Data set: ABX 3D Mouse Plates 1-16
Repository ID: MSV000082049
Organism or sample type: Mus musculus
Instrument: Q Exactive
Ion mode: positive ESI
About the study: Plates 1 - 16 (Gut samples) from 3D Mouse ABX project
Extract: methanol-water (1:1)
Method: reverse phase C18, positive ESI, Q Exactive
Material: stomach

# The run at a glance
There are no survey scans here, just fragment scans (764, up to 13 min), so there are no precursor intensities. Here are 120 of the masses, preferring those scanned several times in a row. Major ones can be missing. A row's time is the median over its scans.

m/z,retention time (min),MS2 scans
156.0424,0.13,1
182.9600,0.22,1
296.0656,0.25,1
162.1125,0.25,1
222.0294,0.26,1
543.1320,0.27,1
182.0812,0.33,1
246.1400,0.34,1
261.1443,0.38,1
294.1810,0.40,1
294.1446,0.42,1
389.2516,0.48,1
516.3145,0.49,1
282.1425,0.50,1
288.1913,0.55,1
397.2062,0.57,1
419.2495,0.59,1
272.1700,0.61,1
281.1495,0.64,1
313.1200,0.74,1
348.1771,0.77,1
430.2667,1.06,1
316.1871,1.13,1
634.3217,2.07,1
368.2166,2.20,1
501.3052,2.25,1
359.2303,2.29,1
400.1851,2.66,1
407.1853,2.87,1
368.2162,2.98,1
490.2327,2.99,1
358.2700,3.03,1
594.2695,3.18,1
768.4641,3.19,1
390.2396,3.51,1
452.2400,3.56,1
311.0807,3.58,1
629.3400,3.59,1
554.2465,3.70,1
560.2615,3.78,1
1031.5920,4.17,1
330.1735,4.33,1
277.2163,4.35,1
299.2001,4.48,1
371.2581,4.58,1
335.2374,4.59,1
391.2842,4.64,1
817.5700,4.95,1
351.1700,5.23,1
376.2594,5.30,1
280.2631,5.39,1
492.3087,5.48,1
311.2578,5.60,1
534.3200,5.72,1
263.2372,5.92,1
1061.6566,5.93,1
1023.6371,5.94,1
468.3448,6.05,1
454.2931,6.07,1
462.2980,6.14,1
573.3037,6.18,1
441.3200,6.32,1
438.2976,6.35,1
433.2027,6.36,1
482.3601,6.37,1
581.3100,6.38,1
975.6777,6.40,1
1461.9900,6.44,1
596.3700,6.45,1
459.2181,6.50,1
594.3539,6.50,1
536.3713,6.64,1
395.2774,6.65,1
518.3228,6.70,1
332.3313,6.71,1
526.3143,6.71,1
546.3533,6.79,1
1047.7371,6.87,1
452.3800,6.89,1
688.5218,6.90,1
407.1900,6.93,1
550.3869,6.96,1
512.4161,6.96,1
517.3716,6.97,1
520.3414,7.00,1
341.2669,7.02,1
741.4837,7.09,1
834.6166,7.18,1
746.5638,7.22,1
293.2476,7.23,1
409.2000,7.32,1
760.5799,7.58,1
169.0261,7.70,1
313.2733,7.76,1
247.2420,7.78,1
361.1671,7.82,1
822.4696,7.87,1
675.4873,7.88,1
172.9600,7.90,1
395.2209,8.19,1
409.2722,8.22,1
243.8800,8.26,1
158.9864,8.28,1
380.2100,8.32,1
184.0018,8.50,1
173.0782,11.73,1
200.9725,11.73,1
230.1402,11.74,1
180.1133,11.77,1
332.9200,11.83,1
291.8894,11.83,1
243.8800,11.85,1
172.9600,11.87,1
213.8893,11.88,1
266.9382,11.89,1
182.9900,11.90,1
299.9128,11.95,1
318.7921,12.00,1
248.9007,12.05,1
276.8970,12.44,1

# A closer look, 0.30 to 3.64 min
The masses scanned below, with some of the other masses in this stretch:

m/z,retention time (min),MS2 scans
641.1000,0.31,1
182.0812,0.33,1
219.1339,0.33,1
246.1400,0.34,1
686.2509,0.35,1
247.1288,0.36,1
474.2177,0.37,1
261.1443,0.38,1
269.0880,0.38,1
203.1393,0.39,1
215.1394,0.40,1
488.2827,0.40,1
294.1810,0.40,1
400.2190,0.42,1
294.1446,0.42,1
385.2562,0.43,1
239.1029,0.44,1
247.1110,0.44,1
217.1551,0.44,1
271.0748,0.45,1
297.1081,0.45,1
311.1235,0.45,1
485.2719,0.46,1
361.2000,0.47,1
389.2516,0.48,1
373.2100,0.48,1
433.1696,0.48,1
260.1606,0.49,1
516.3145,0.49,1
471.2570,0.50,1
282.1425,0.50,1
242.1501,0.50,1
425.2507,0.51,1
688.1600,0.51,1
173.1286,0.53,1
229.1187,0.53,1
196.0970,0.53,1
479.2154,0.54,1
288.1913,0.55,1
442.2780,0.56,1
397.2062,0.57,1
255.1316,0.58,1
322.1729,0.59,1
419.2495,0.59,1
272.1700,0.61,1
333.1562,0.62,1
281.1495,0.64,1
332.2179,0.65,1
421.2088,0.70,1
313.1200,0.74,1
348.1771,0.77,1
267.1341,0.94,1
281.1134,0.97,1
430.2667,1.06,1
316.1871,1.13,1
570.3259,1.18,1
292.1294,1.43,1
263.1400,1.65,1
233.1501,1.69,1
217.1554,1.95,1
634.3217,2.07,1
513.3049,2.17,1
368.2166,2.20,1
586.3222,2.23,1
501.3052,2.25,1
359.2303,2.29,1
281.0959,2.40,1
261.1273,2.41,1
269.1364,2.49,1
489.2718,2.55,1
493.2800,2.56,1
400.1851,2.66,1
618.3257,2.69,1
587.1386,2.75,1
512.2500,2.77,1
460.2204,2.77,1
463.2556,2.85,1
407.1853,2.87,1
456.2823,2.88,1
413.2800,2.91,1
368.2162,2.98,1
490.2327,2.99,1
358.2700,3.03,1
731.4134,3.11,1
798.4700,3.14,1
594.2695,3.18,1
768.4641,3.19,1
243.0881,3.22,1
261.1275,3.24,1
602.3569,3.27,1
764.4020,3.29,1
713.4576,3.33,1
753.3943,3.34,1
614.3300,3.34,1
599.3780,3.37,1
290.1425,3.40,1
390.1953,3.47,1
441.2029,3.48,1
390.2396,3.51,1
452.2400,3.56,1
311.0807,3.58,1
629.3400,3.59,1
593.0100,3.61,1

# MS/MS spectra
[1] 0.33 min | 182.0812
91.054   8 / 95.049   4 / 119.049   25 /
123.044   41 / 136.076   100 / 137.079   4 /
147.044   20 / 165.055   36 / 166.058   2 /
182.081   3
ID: Tyrosine, C9H11NO3, [M+H]+, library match (level 2). SMILES c1cc(O)ccc1CC(N)C(=O)O.
Peak assignments:
91.054 C7H7+
95.049 C6H7O+
119.049 C8H7O+
123.044 C7H7O2+
136.076 C8H10NO+
147.044 C9H7O2+
165.055 C9H9O3+
182.081 C9H12NO3+ precursor

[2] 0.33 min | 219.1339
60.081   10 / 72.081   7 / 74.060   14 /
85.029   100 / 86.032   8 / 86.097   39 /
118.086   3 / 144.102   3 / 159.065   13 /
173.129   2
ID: Likely formula C9H18N2O4 ([M+H]+, ion C9H19N2O4+). (p = 0.79). Class: Carboxylic acids and derivatives.
Peak assignments:
60.081 C3H10N+
72.081 C4H10N+
74.060 C3H8NO+
85.029 C4H5O2+
86.097 C5H12N+
159.065 C7H11O4+

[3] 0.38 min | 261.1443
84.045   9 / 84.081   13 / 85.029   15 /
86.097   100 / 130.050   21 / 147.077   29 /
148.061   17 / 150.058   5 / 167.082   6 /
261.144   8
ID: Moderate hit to Leu-Glu, CC(C)CC(N)C(=O)NC(CCC(=O)O)C(=O)O; C11H20N2O5 as [M+H]+. The formula is firmer than the structure. Class: Carboxylic acids and derivatives.
Peak assignments:
84.045 C4H6NO+
84.081 C5H10N+
85.029 C4H5O2+
86.097 C5H12N+
130.050 C5H8NO3+
147.077 C5H11N2O3+
148.061 C5H10NO4+
261.144 C11H21N2O5+ precursor

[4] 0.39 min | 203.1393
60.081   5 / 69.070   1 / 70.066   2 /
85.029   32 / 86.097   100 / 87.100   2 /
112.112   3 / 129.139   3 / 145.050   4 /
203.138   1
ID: Tentative composition C9H19N2O3+. (p = 0.73). Class: Carboxylic acids and derivatives.
Peak assignments:
60.081 C3H10N+
85.029 C4H5O2+
86.097 C5H12N+
203.138 C9H19N2O3+ precursor

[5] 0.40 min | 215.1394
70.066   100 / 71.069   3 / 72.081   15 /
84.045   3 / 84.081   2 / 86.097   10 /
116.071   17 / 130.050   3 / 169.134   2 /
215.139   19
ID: Neutral formula C10H18N2O3 ([M+H]+); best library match H-Pro-Val-OH, SMILES CC(C)C(NC(=O)C1CCCN1)C(=O)O.
Peak assignments:
70.066 C4H8N+ pyrrolinium (proline/pyrrolidine immonium)
72.081 C4H10N+ valine immonium
84.045 C4H6NO+
84.081 C5H10N+
86.097 C5H12N+
116.071 C5H10NO2+ (*NC(C(=O)O)C(C)C)
169.134 C9H17N2O+
215.139 C10H19N2O3+ precursor

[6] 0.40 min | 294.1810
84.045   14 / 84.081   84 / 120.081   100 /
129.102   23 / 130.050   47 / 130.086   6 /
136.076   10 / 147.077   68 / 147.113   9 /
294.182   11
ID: Ion formula C15H24N3O3+; adduct and structure open. (p = 1.00). Class: Carboxylic acids and derivatives.
Peak assignments:
84.045 C4H6NO+
84.081 C5H10N+
120.081 C8H10N+
129.102 C6H13N2O+
130.050 C5H8NO3+
130.086 C6H12NO2+
136.076 C8H10NO+
147.077 C5H11N2O3+
147.113 C6H15N2O2+
294.182 C15H24N3O3+ precursor

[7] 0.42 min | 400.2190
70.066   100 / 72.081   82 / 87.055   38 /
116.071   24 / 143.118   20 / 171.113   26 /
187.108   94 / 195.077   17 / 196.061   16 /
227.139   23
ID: Likely formula C17H29N5O6 ([M+H]+, ion C17H30N5O6+). (p = 0.97).
Structure candidates for C17H29N5O6 [M+H]+, most likely first:
CC(NC(=O)C(N)C(C)C)C(=O)NC(CC(N)=O)C(=O)N1CCCC1C(=O)O (in silico), p=12%
not listed, p=88%
Peak assignments:
70.066 C4H8N+
72.081 C4H10N+
87.055 C3H7N2O+
116.071 C5H10NO2+
143.118 C7H15N2O+
171.113 C8H15N2O2+
187.108 C8H15N2O3+
195.077 C9H11N2O3+
196.061 C9H10NO4+
227.139 C11H19N2O3+

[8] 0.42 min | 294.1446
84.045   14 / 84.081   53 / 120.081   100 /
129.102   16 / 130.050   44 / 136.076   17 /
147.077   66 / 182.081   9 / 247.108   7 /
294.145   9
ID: Tentative: Phe-Gln (C14H19N3O4, [M+H]+), NC(=O)CCC(NC(=O)C(N)Cc1ccccc1)C(=O)O, or a close isomer. (Carboxylic acids and derivatives).
Peak assignments:
84.045 C4H6NO+
84.081 C5H10N+
120.081 C8H10N+
129.102 C6H13N2O+
130.050 C5H8NO3+
147.077 C5H11N2O3+
294.145 C14H20N3O4+ precursor

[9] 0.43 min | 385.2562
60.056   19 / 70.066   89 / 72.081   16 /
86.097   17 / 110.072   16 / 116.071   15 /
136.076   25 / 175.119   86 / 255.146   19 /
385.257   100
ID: Likely formula C17H32N6O4 ([M+H]+, ion C17H33N6O4+). (p = 0.89).
Peak assignments:
70.066 C4H8N+
72.081 C4H10N+
86.097 C5H12N+
110.072 C5H8N3+
116.071 C5H10NO2+
136.076 C8H10NO+
175.119 C6H15N4O2+
255.146 C11H19N4O3+
385.257 C17H33N6O4+ precursor

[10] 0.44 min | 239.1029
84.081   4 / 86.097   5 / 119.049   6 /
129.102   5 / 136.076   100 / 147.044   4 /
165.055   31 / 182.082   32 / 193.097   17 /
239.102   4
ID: [M+H]+ of Gly-Tyr (C11H14N2O4); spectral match. NCC(=O)NC(Cc1ccc(O)cc1)C(=O)O.
Peak assignments:
84.081 C5H10N+
86.097 C5H12N+
119.049 C8H7O+
136.076 C8H10NO+ tyrosine immonium
147.044 C9H7O2+
165.055 C9H9O3+ (*C(Cc1ccc(O)cc1)C(=O)O)
182.082 C9H12NO3+ (*NC(Cc1ccc(O)cc1)C(=O)O)
193.097 C10H13N2O2+
239.102 C11H15N2O4+ precursor

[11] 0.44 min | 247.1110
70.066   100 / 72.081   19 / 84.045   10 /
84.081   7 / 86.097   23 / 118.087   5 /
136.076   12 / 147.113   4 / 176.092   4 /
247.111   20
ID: Ion formula C10H19N2O3S+; adduct and structure open. (p = 1.00). Class: Carboxylic acids and derivatives.
Peak assignments:
70.066 C4H8N+
72.081 C4H10N+
84.045 C4H6NO+
84.081 C5H10N+
86.097 C5H12N+
118.087 C5H12NO2+
136.076 C8H10NO+
247.111 C10H19N2O3S+ precursor

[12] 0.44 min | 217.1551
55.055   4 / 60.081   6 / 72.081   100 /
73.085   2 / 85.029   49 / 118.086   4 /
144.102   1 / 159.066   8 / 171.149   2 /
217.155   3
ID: Likely formula C10H20N2O3 ([M+H]+, ion C10H21N2O3+). (p = 0.94). Class: Carboxylic acids and derivatives.
Structure candidates for C10H20N2O3 [M+H]+, most likely first:
Valylvaline, CC(C)C(N)C(=O)NC(C(=O)O)C(C)C, p=21%
2-(2-aminopentanoylamino)-3-methylbutanoic acid, CCCC(N)C(=O)NC(C(=O)O)C(C)C, p=3%
not listed, p=76%
Peak assignments:
55.055 C4H7+
60.081 C3H10N+
72.081 C4H10N+
85.029 C4H5O2+
217.155 C10H21N2O3+ precursor

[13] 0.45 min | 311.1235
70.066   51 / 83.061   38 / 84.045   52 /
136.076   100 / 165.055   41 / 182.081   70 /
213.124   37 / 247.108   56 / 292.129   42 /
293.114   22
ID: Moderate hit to alpha-Glutamyl-Tyrosine, NC(CCC(=O)O)C(=O)NC(Cc1ccc(O)cc1)C(=O)O; C14H18N2O6 as [M+H]+. The formula is firmer than the structure. Class: Organic acids and derivatives > Carboxylic acids and derivatives.
Peak assignments:
83.061 C4H7N2+
84.045 C4H6NO+
136.076 C8H10NO+
165.055 C9H9O3+
182.081 C9H12NO3+
213.124 C10H17N2O3+
247.108 C13H15N2O3+
293.114 C14H17N2O5+

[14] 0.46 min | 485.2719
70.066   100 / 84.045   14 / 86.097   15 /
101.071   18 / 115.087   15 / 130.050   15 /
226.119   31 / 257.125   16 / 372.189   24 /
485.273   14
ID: Likely formula C21H36N6O7 ([M+H]+, ion C21H37N6O7+). (p = 1.00). Class: Polypeptides.
Structure candidates for C21H36N6O7 [M+H]+, most likely first:
CCC(C)C(N)C(=O)N1CCCC1C(=O)NC(CCC(N)=O)C(=O)NC(CCC(N)=O)C(=O)O (in silico), p=13%
CC(C)CC(N)C(=O)N1CCCC1C(=O)NC(CCC(N)=O)C(=O)NC(CCC(N)=O)C(=O)O (in silico), p=6%
not listed, p=81%
Peak assignments:
70.066 C4H8N+
84.045 C4H6NO+
86.097 C5H12N+
101.071 C4H9N2O+
115.087 C5H11N2O+
130.050 C5H8NO3+
226.119 C10H16N3O3+
257.125 C10H17N4O4+
372.189 C15H26N5O6+
485.273 C21H37N6O7+ precursor

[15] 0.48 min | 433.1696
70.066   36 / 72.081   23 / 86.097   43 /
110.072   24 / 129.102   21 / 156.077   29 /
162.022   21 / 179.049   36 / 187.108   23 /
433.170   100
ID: Tentative composition C18H26N4NaO7+. This ion alone may not settle the call. (p = 0.72).
Peak assignments:
70.066 C4H8N+
72.081 C4H10N+
86.097 C5H12N+
110.072 C5H8N3+
129.102 C6H13N2O+
156.077 C6H10N3O2+
179.049 C13H7O+
187.108 C8H15N2O3+
433.170 C18H26N4NaO7+ precursor

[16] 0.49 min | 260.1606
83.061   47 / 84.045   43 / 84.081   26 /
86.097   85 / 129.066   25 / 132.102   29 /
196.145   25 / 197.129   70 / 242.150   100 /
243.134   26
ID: Likely formula C11H21N3O4 ([M+H]+, ion C11H22N3O4+). (p = 0.96). Class: Carboxylic acids and derivatives.
Structure candidates for C11H21N3O4 [M+H]+, most likely first:
Gln-Ile, CCC(C)C(NC(=O)C(N)CCC(N)=O)C(=O)O, p=10%
Gln-Leu, CC(C)CC(NC(=O)C(N)CCC(N)=O)C(=O)O, p=6%
not listed, p=84%
Peak assignments:
83.061 C4H7N2+
84.045 C4H6NO+
84.081 C5H10N+
86.097 C5H12N+
129.066 C5H9N2O2+
132.102 C6H14NO2+
196.145 C10H18N3O+
197.129 C10H17N2O2+
242.150 C11H20N3O3+
243.134 C11H19N2O4+

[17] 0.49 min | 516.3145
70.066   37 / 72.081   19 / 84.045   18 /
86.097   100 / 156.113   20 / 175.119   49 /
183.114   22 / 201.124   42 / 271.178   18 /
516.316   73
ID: Likely formula C22H41N7O7 ([M+H]+, ion C22H42N7O7+). (p = 0.97). Class: Polypeptides.
Structure candidates for C22H41N7O7 [M+H]+, most likely first:
CCC(C)C(NC(=O)C(NC(=O)C(N)CCC(=O)O)C(C)C)C(=O)NC(CCCNC(=N)N)C(=O)O (in silico), p=13%
not listed, p=87%
Peak assignments:
70.066 C4H8N+
72.081 C4H10N+
84.045 C4H6NO+
86.097 C5H12N+
156.113 C7H14N3O+
175.119 C6H15N4O2+
183.114 C9H15N2O2+
201.124 C9H17N2O3+
271.178 C12H23N4O3+
516.316 C22H42N7O7+ precursor

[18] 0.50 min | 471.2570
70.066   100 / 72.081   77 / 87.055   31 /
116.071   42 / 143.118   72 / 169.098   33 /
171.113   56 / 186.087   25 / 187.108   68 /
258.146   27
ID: Comes out with scan 12, and together they fit one molecule, C10H20N2O3, as [M+H]+ there and [2M+K]+ here. From this scan alone: Likely formula C20H34N6O7 ([M+H]+, ion C20H35N6O7+). (p = 0.97).
Peak assignments:
70.066 C4H8N+
72.081 C4H10N+
87.055 C3H7N2O+
116.071 C5H10NO2+
143.118 C7H15N2O+
169.098 C8H13N2O2+
171.113 C8H15N2O2+
186.087 C7H12N3O3+
187.108 C8H15N2O3+
258.146 C11H20N3O4+

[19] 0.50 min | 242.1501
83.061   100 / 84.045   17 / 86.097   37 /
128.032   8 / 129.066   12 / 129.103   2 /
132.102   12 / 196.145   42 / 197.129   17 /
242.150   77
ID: Comes out with scan 16, and together they fit one molecule, C11H21N3O4, as [M+H]+ there and [M+H-H2O]+ here. The ion is then C11H20N3O3+.
Peak assignments:
83.061 C4H7N2+
84.045 C4H6NO+
86.097 C5H12N+
129.066 C5H9N2O2+
132.102 C6H14NO2+
196.145 C10H18N3O+
197.129 C10H17N2O2+
242.150 C11H20N3O3+ precursor

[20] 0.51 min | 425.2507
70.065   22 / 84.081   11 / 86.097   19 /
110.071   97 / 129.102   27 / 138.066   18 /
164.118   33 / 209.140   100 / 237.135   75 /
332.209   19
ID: Likely formula C19H32N6O5 ([M+H]+, ion C19H33N6O5+). (p = 0.91). Class: Polypeptides.
Structure candidates for C19H32N6O5 [M+H]+, most likely first:
CCC(C)C(NC(=O)C(NC(=O)C(N)Cc1cnc[nH]1)C(C)C)C(=O)NCC(=O)O (in silico), p=12%
CC(C)CC(NC(=O)C(NC(=O)C(N)Cc1cnc[nH]1)C(C)C)C(=O)NCC(=O)O (in silico), p=7%
not listed, p=81%
Peak assignments:
70.065 C4H8N+
84.081 C5H10N+
86.097 C5H12N+
110.071 C5H8N3+
129.102 C6H13N2O+
138.066 C6H8N3O+
164.118 C9H14N3+
209.140 C10H17N4O+
237.135 C11H17N4O2+
332.209 C17H26N5O2+

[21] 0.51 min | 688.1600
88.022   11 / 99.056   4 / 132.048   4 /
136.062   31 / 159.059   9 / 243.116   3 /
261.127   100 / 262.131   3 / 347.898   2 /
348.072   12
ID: C21H35N7O13P2S, seen as [M+H]+; assigned to 3'-Dephosphocoenzyme A, CC(C)(COP(=O)(O)OP(=O)(O)OCC1OC(n2cnc3c(N)ncnc32)C(O)C1O)C(O)C(=O)NCCC(=O)NCCS. (p = 0.99). Class: Purine nucleotides.
Structure candidates for C21H35N7O13P2S [M+H]+, most likely first:
3'-Dephosphocoenzyme A, CC(C)(COP(=O)(O)OP(=O)(O)OCC1OC(n2cnc3c(N)ncnc32)C(O)C1O)C(O)C(=O)NCCC(=O)NCCS, p=99%
not listed, p=1%
Peak assignments:
88.022 C3H6NS+
136.062 C5H6N5+ protonated adenine
159.059 C6H11N2OS+

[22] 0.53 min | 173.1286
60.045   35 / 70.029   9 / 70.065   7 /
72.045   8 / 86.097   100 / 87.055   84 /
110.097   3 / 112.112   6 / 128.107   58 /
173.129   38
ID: Ion formula C8H17N2O2+; adduct and structure open. (p = 1.00). Class: Carboxylic acids and derivatives.
Peak assignments:
60.045 C2H6NO+
70.029 C3H4NO+
70.065 C4H8N+
72.045 C3H6NO+
86.097 C5H12N+
87.055 C3H7N2O+
112.112 C7H14N+
128.107 C7H14NO+
173.129 C8H17N2O2+ precursor

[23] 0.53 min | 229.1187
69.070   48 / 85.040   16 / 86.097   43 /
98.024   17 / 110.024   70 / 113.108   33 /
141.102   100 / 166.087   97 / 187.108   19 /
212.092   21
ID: Ion formula C10H17N2O4+; adduct and structure open. (p = 1.00). Class: Carboxylic acids and derivatives.
Structure candidates for C10H18N2O5 [M+H-H2O]+, most likely first:
Asp-Ile, CCC(C)C(NC(=O)C(N)CC(=O)O)C(=O)O, p=25%
aspartylleucine, CC(C)CC(NC(=O)C(N)CC(=O)O)C(=O)O, p=3%
not listed, p=72%
Peak assignments:
69.070 C5H9+
85.040 C3H5N2O+
86.097 C5H12N+
98.024 C4H4NO2+
110.024 C5H4NO2+
113.108 C6H13N2+
141.102 C7H13N2O+
166.087 C9H12NO2+
187.108 C8H15N2O3+
212.092 C10H14NO4+

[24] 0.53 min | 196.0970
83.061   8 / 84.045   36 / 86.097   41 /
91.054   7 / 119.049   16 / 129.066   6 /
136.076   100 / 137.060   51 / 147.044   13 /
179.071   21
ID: C10H13NO3, [M+H]+: Tyrosine methyl ester or an isomer (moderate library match). COC(=O)C(N)Cc1ccc(O)cc1. Compound class: Carboxylic acids and derivatives.
Peak assignments:
91.054 C7H7+
119.049 C8H7O+
136.076 C8H10NO+
137.060 C8H9O2+
147.044 C9H7O2+
179.071 C10H11O3+

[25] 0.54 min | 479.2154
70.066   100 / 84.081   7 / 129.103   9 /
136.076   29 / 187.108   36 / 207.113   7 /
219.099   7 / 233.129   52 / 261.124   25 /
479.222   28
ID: Likely formula C22H30N4O8 ([M+H]+, ion C22H31N4O8+). (p = 0.97). Class: Polypeptides.
Structure candidates for C22H30N4O8 [M+H]+, most likely first:
CC(NC(=O)C(Cc1ccc(O)cc1)NC(=O)C1CCCN1)C(=O)NC(CCC(=O)O)C(=O)O (in silico), p=21%
not listed, p=79%
Peak assignments:
70.066 C4H8N+
84.081 C5H10N+
129.103 C6H13N2O+
136.076 C8H10NO+
187.108 C8H15N2O3+
207.113 C11H15N2O2+
219.099 C8H15N2O5+
233.129 C13H17N2O2+
261.124 C14H17N2O3+

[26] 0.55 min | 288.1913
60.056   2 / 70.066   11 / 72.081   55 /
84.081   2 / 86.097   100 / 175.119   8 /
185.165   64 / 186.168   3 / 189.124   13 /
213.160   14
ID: Likely formula C13H25N3O4 ([M+H]+, ion C13H26N3O4+). (p = 0.99). Class: Polypeptides.
Structure candidates for C13H25N3O4 [M+H]+, most likely first:
Ile-Val-Gly, CCC(C)C(N)C(=O)NC(C(=O)NCC(=O)O)C(C)C, p=43%
Val-Ile-Gly, CCC(C)C(NC(=O)C(N)C(C)C)C(=O)NCC(=O)O, p=4%
not listed, p=53%
Peak assignments:
70.066 C4H8N+
72.081 C4H10N+
86.097 C5H12N+
185.165 C10H21N2O+
189.124 C8H17N2O3+
213.160 C11H21N2O2+

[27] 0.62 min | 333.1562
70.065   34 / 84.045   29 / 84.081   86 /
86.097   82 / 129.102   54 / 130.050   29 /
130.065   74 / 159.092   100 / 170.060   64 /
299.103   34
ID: [M+H]+ of C16H20N4O4; a weak lead is tryptophylglutamine, NC(=O)CCC(NC(=O)C(N)Cc1c[nH]c2ccccc12)C(=O)O or something close to it. (p = 0.52). Class: Carboxylic acids and derivatives.
Peak assignments:
70.065 C4H8N+
84.045 C4H6NO+
84.081 C5H10N+
86.097 C5H12N+
129.102 C6H13N2O+
130.050 C5H8NO3+
130.065 C9H8N+
159.092 C10H11N2+
170.060 C11H8NO+

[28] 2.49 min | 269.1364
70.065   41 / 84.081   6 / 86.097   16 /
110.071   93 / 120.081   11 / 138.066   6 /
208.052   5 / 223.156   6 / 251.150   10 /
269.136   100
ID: By mass alone: 138.066 C6H8N3O+, 120.081 C8H10N+, 110.071 C5H8N3+, 86.097 C5H12N+, 84.081 C5H10N+, 70.065 C4H8N+. Formula candidates: C10H17N6O3+, score 0.10.

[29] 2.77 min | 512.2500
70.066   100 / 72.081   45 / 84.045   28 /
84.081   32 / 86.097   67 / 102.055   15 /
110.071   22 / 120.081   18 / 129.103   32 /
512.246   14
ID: Tentative composition C24H35N5NaO6+. This ion alone may not settle the call. (p = 0.61).
Peak assignments:
70.066 C4H8N+
72.081 C4H10N+
84.045 C4H6NO+
84.081 C5H10N+
86.097 C5H12N+
102.055 C4H8NO2+
110.071 C5H8N3+
120.081 C8H10N+
129.103 C6H13N2O+
512.246 C24H35N5NaO6+ precursor

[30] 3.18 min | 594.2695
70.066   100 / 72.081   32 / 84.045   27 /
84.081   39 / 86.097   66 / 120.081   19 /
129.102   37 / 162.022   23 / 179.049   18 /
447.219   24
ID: By mass alone: 129.102 C6H13N2O+, 120.081 C8H10N+, 86.097 C5H12N+, 84.081 C5H10N+, 84.045 C4H6NO+, 72.081 C4H10N+, 70.066 C4H8N+.

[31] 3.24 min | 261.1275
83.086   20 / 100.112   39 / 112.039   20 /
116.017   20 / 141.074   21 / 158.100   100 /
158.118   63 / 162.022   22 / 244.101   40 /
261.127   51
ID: [M+H]+ of C11H20N2O3S; a weak lead is 2-[(2-pentyl-1,3-thiazolidine-4-carbonyl)amino]acetic acid, CCCCCC1NC(C(=O)NCC(=O)O)CS1 or something close to it. (p = 0.66). Class: Carboxylic acids and derivatives.
Peak assignments:
83.086 C6H11+
100.112 C6H14N+
112.039 C5H6NO2+
116.017 C4H6NOS+
141.074 C8H13S+
158.100 C8H16NS+
158.118 C8H16NO2+
162.022 C5H8NO3S+
244.101 C11H18NO3S+
261.127 C11H21N2O3S+ precursor

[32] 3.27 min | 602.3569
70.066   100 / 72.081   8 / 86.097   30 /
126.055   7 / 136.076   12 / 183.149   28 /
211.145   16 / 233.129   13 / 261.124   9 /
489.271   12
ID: Likely formula C31H47N5O7 ([M+H]+, ion C31H48N5O7+). (p = 0.84). Class: Polypeptides. This scan alone may not settle the call.
Peak assignments:
70.066 C4H8N+
72.081 C4H10N+
86.097 C5H12N+
126.055 C6H8NO2+
136.076 C8H10NO+
183.149 C10H19N2O+
211.145 C11H19N2O2+
233.129 C13H17N2O2+
261.124 C14H17N2O3+
489.271 C25H37N4O6+

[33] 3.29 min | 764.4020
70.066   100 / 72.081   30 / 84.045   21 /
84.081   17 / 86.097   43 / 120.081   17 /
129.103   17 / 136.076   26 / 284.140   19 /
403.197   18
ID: Likely CC(C)C(N)C(=O)NC(C(=O)NC(Cc1ccc(O)cc1)C(=O)N1CCCC1C(=O)NC(Cc1c[nH]c2ccccc12)C(=O)NC(C(=O)O)C(C)O)C(C)C or a close isomer (C39H53N7O9, [M+H]+). (p = 0.72).
Peak assignments:
70.066 C4H8N+
72.081 C4H10N+
84.045 C4H6NO+
84.081 C5H10N+
86.097 C5H12N+
120.081 C8H10N+
129.103 C6H13N2O+
136.076 C8H10NO+
284.140 C16H18N3O2+

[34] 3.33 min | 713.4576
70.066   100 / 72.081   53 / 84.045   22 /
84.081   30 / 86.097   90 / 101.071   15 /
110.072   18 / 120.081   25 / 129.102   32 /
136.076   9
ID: Tentative composition C33H61N8O9+. (p = 0.53).
Peak assignments:
70.066 C4H8N+
72.081 C4H10N+
84.045 C4H6NO+
84.081 C5H10N+
86.097 C5H12N+
101.071 C4H9N2O+
110.072 C5H8N3+
120.081 C8H10N+
129.102 C6H13N2O+
136.076 C8H10NO+

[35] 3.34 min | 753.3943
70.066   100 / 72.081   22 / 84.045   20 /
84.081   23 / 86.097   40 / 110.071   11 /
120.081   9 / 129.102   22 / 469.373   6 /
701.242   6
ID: By mass alone: 129.102 C6H13N2O+, 120.081 C8H10N+, 110.071 C5H8N3+, 86.097 C5H12N+, 84.081 C5H10N+, 84.045 C4H6NO+, 72.081 C4H10N+, 70.066 C4H8N+.

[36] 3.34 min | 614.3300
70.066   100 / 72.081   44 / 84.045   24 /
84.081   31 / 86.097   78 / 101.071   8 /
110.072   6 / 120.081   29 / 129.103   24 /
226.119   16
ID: By mass alone: 129.103 C6H13N2O+, 120.081 C8H10N+, 110.072 C5H8N3+, 101.071 C4H9N2O+, 86.097 C5H12N+, 84.081 C5H10N+, 84.045 C4H6NO+, 72.081 C4H10N+, 70.066 C4H8N+.

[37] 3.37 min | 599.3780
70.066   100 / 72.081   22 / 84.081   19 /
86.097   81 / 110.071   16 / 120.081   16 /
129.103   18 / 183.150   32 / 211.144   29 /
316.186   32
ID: Tentative composition C28H51N6O8+. This ion alone may not settle the call. (p = 0.70).
Peak assignments:
70.066 C4H8N+
72.081 C4H10N+
84.081 C5H10N+
86.097 C5H12N+
110.071 C5H8N3+
120.081 C8H10N+
129.103 C6H13N2O+
183.150 C10H19N2O+
211.144 C11H19N2O2+
316.186 C14H26N3O5+

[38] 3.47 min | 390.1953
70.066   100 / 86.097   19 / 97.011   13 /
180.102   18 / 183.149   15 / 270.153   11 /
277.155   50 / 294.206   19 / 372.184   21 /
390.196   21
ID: By mass alone: 86.097 C5H12N+, 70.066 C4H8N+.

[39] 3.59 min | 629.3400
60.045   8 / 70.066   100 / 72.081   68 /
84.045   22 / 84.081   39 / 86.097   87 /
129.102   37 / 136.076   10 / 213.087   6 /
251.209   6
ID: By mass alone: 136.076 C8H10NO+, 129.102 C6H13N2O+, 86.097 C5H12N+, 84.081 C5H10N+, 84.045 C4H6NO+, 72.081 C4H10N+, 70.066 C4H8N+, 60.045 C2H6NO+. Formula candidates: C29H49N4O11+, score 0.14.

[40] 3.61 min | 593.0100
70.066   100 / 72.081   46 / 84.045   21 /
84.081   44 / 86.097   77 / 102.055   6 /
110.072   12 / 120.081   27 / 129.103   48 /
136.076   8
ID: By mass alone: 136.076 C8H10NO+, 129.103 C6H13N2O+, 120.081 C8H10N+, 102.055 C4H8NO2+, 86.097 C5H12N+, 84.081 C5H10N+, 84.045 C4H6NO+, 72.081 C4H10N+, 70.066 C4H8N+.

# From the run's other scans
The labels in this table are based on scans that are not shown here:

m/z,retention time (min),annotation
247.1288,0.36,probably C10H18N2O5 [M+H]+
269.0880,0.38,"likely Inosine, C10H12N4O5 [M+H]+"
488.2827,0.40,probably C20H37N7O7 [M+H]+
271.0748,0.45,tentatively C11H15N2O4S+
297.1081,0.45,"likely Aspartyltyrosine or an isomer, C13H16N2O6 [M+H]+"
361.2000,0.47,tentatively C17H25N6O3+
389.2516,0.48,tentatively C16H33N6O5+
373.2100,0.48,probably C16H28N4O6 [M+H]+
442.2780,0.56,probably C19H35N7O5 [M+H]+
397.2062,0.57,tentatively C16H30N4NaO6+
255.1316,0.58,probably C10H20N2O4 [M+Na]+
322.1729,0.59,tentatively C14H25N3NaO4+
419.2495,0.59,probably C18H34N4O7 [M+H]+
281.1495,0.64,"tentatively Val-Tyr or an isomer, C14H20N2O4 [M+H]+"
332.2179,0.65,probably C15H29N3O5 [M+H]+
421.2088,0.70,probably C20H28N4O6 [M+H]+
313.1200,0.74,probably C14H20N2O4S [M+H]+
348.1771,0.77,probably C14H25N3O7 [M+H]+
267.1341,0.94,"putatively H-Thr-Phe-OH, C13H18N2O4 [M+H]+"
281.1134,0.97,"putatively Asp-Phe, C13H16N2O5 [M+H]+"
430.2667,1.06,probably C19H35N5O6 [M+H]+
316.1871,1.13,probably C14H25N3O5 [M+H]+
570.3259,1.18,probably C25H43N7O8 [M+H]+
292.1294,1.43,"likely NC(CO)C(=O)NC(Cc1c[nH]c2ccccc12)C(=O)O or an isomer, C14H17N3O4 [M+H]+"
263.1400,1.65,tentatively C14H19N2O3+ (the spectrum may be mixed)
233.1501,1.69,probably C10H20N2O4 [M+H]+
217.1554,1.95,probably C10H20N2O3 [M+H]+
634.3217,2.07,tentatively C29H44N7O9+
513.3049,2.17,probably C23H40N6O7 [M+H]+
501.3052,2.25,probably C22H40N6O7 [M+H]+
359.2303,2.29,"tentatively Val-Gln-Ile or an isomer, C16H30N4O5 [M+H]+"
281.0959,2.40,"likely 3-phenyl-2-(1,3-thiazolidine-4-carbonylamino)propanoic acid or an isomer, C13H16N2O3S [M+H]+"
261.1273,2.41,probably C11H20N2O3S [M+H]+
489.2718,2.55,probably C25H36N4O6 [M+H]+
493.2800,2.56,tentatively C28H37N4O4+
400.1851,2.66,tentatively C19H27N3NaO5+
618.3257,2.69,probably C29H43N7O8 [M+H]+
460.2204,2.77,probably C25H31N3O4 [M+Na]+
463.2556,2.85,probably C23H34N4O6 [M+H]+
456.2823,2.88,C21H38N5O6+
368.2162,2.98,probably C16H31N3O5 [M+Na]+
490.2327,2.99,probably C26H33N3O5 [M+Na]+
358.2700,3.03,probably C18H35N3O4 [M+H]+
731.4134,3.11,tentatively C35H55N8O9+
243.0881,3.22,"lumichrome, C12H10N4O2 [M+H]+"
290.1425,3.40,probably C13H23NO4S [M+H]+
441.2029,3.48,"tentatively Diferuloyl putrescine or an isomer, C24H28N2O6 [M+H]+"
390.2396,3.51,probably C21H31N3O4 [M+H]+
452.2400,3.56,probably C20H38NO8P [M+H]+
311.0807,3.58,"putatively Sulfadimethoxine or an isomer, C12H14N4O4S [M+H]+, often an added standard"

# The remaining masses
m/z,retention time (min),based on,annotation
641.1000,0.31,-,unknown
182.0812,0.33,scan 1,"putatively Tyrosine, C9H11NO3 [M+H]+"
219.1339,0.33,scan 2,probably C9H18N2O4 [M+H]+
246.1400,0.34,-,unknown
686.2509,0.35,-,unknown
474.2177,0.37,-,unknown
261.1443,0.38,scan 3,"tentatively Leu-Glu or an isomer, C11H20N2O5 [M+H]+"
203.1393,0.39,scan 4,tentatively C9H19N2O3+
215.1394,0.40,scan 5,"putatively H-Pro-Val-OH, C10H18N2O3 [M+H]+"
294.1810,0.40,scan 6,C15H24N3O3+
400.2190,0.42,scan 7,probably C17H29N5O6 [M+H]+
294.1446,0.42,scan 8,"tentatively Phe-Gln or an isomer, C14H19N3O4 [M+H]+"
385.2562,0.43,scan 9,probably C17H32N6O4 [M+H]+
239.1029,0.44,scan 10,"putatively Gly-Tyr, C11H14N2O4 [M+H]+"
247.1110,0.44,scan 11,C10H19N2O3S+
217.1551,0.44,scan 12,probably C10H20N2O3 [M+H]+
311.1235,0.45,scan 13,"tentatively alpha-Glutamyl-Tyrosine or an isomer, C14H18N2O6 [M+H]+"
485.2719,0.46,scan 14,probably C21H36N6O7 [M+H]+
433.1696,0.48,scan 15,tentatively C18H26N4NaO7+
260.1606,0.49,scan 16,probably C11H21N3O4 [M+H]+
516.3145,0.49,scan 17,probably C22H41N7O7 [M+H]+
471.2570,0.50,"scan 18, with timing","probably C20H34N6O7 [M+H]+, though it may just be [2M+K]+ of the molecule that gives 217.1551 (C10H20N2O3)"
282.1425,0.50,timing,probably [M+Na]+ of the molecule that gives 260.1606 (C11H21N3O4)
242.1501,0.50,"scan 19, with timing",probably [M+H-H2O]+ of the molecule that gives 260.1606 (C11H21N3O4)
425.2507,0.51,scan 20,probably C19H32N6O5 [M+H]+
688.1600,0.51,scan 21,"3'-Dephosphocoenzyme A, C21H35N7O13P2S [M+H]+"
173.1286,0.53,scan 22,C8H17N2O2+
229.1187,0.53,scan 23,C10H17N2O4+
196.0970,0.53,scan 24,"tentatively Tyrosine methyl ester or an isomer, C10H13NO3 [M+H]+"
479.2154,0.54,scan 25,probably C22H30N4O8 [M+H]+
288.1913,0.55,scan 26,probably C13H25N3O4 [M+H]+
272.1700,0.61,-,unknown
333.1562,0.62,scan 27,"tentatively tryptophylglutamine or an isomer, C16H20N4O4 [M+H]+"
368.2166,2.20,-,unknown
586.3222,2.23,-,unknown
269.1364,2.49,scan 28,unknown
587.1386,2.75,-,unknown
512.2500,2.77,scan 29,tentatively C24H35N5NaO6+
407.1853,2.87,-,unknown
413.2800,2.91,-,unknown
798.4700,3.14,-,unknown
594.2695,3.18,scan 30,unknown
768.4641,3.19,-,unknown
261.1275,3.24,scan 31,"tentatively 2-[(2-pentyl-1,3-thiazolidine-4-carbonyl)amino]acetic acid or an isomer, C11H20N2O3S [M+H]+"
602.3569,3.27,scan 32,probably C31H47N5O7 [M+H]+
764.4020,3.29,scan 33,"likely CC(C)C(N)C(=O)NC(C(=O)NC(Cc1ccc(O)cc1)C(=O)N1CCCC1C(=O)NC(Cc1c[nH]c2ccccc12)C(=O)NC(C(=O)O)C(C)O)C(C)C or an isomer, C39H53N7O9 [M+H]+"
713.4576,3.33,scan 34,tentatively C33H61N8O9+
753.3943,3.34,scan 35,unknown
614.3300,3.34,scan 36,unknown
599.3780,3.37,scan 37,tentatively C28H51N6O8+
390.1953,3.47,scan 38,unknown
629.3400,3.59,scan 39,unknown
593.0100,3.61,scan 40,unknown

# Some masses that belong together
- At 0.49 min, 3 masses probably come from one molecule, C11H21N3O4: 260.1606 [M+H]+, 282.1425 [M+Na]+ and 242.1501 [M+H-H2O]+.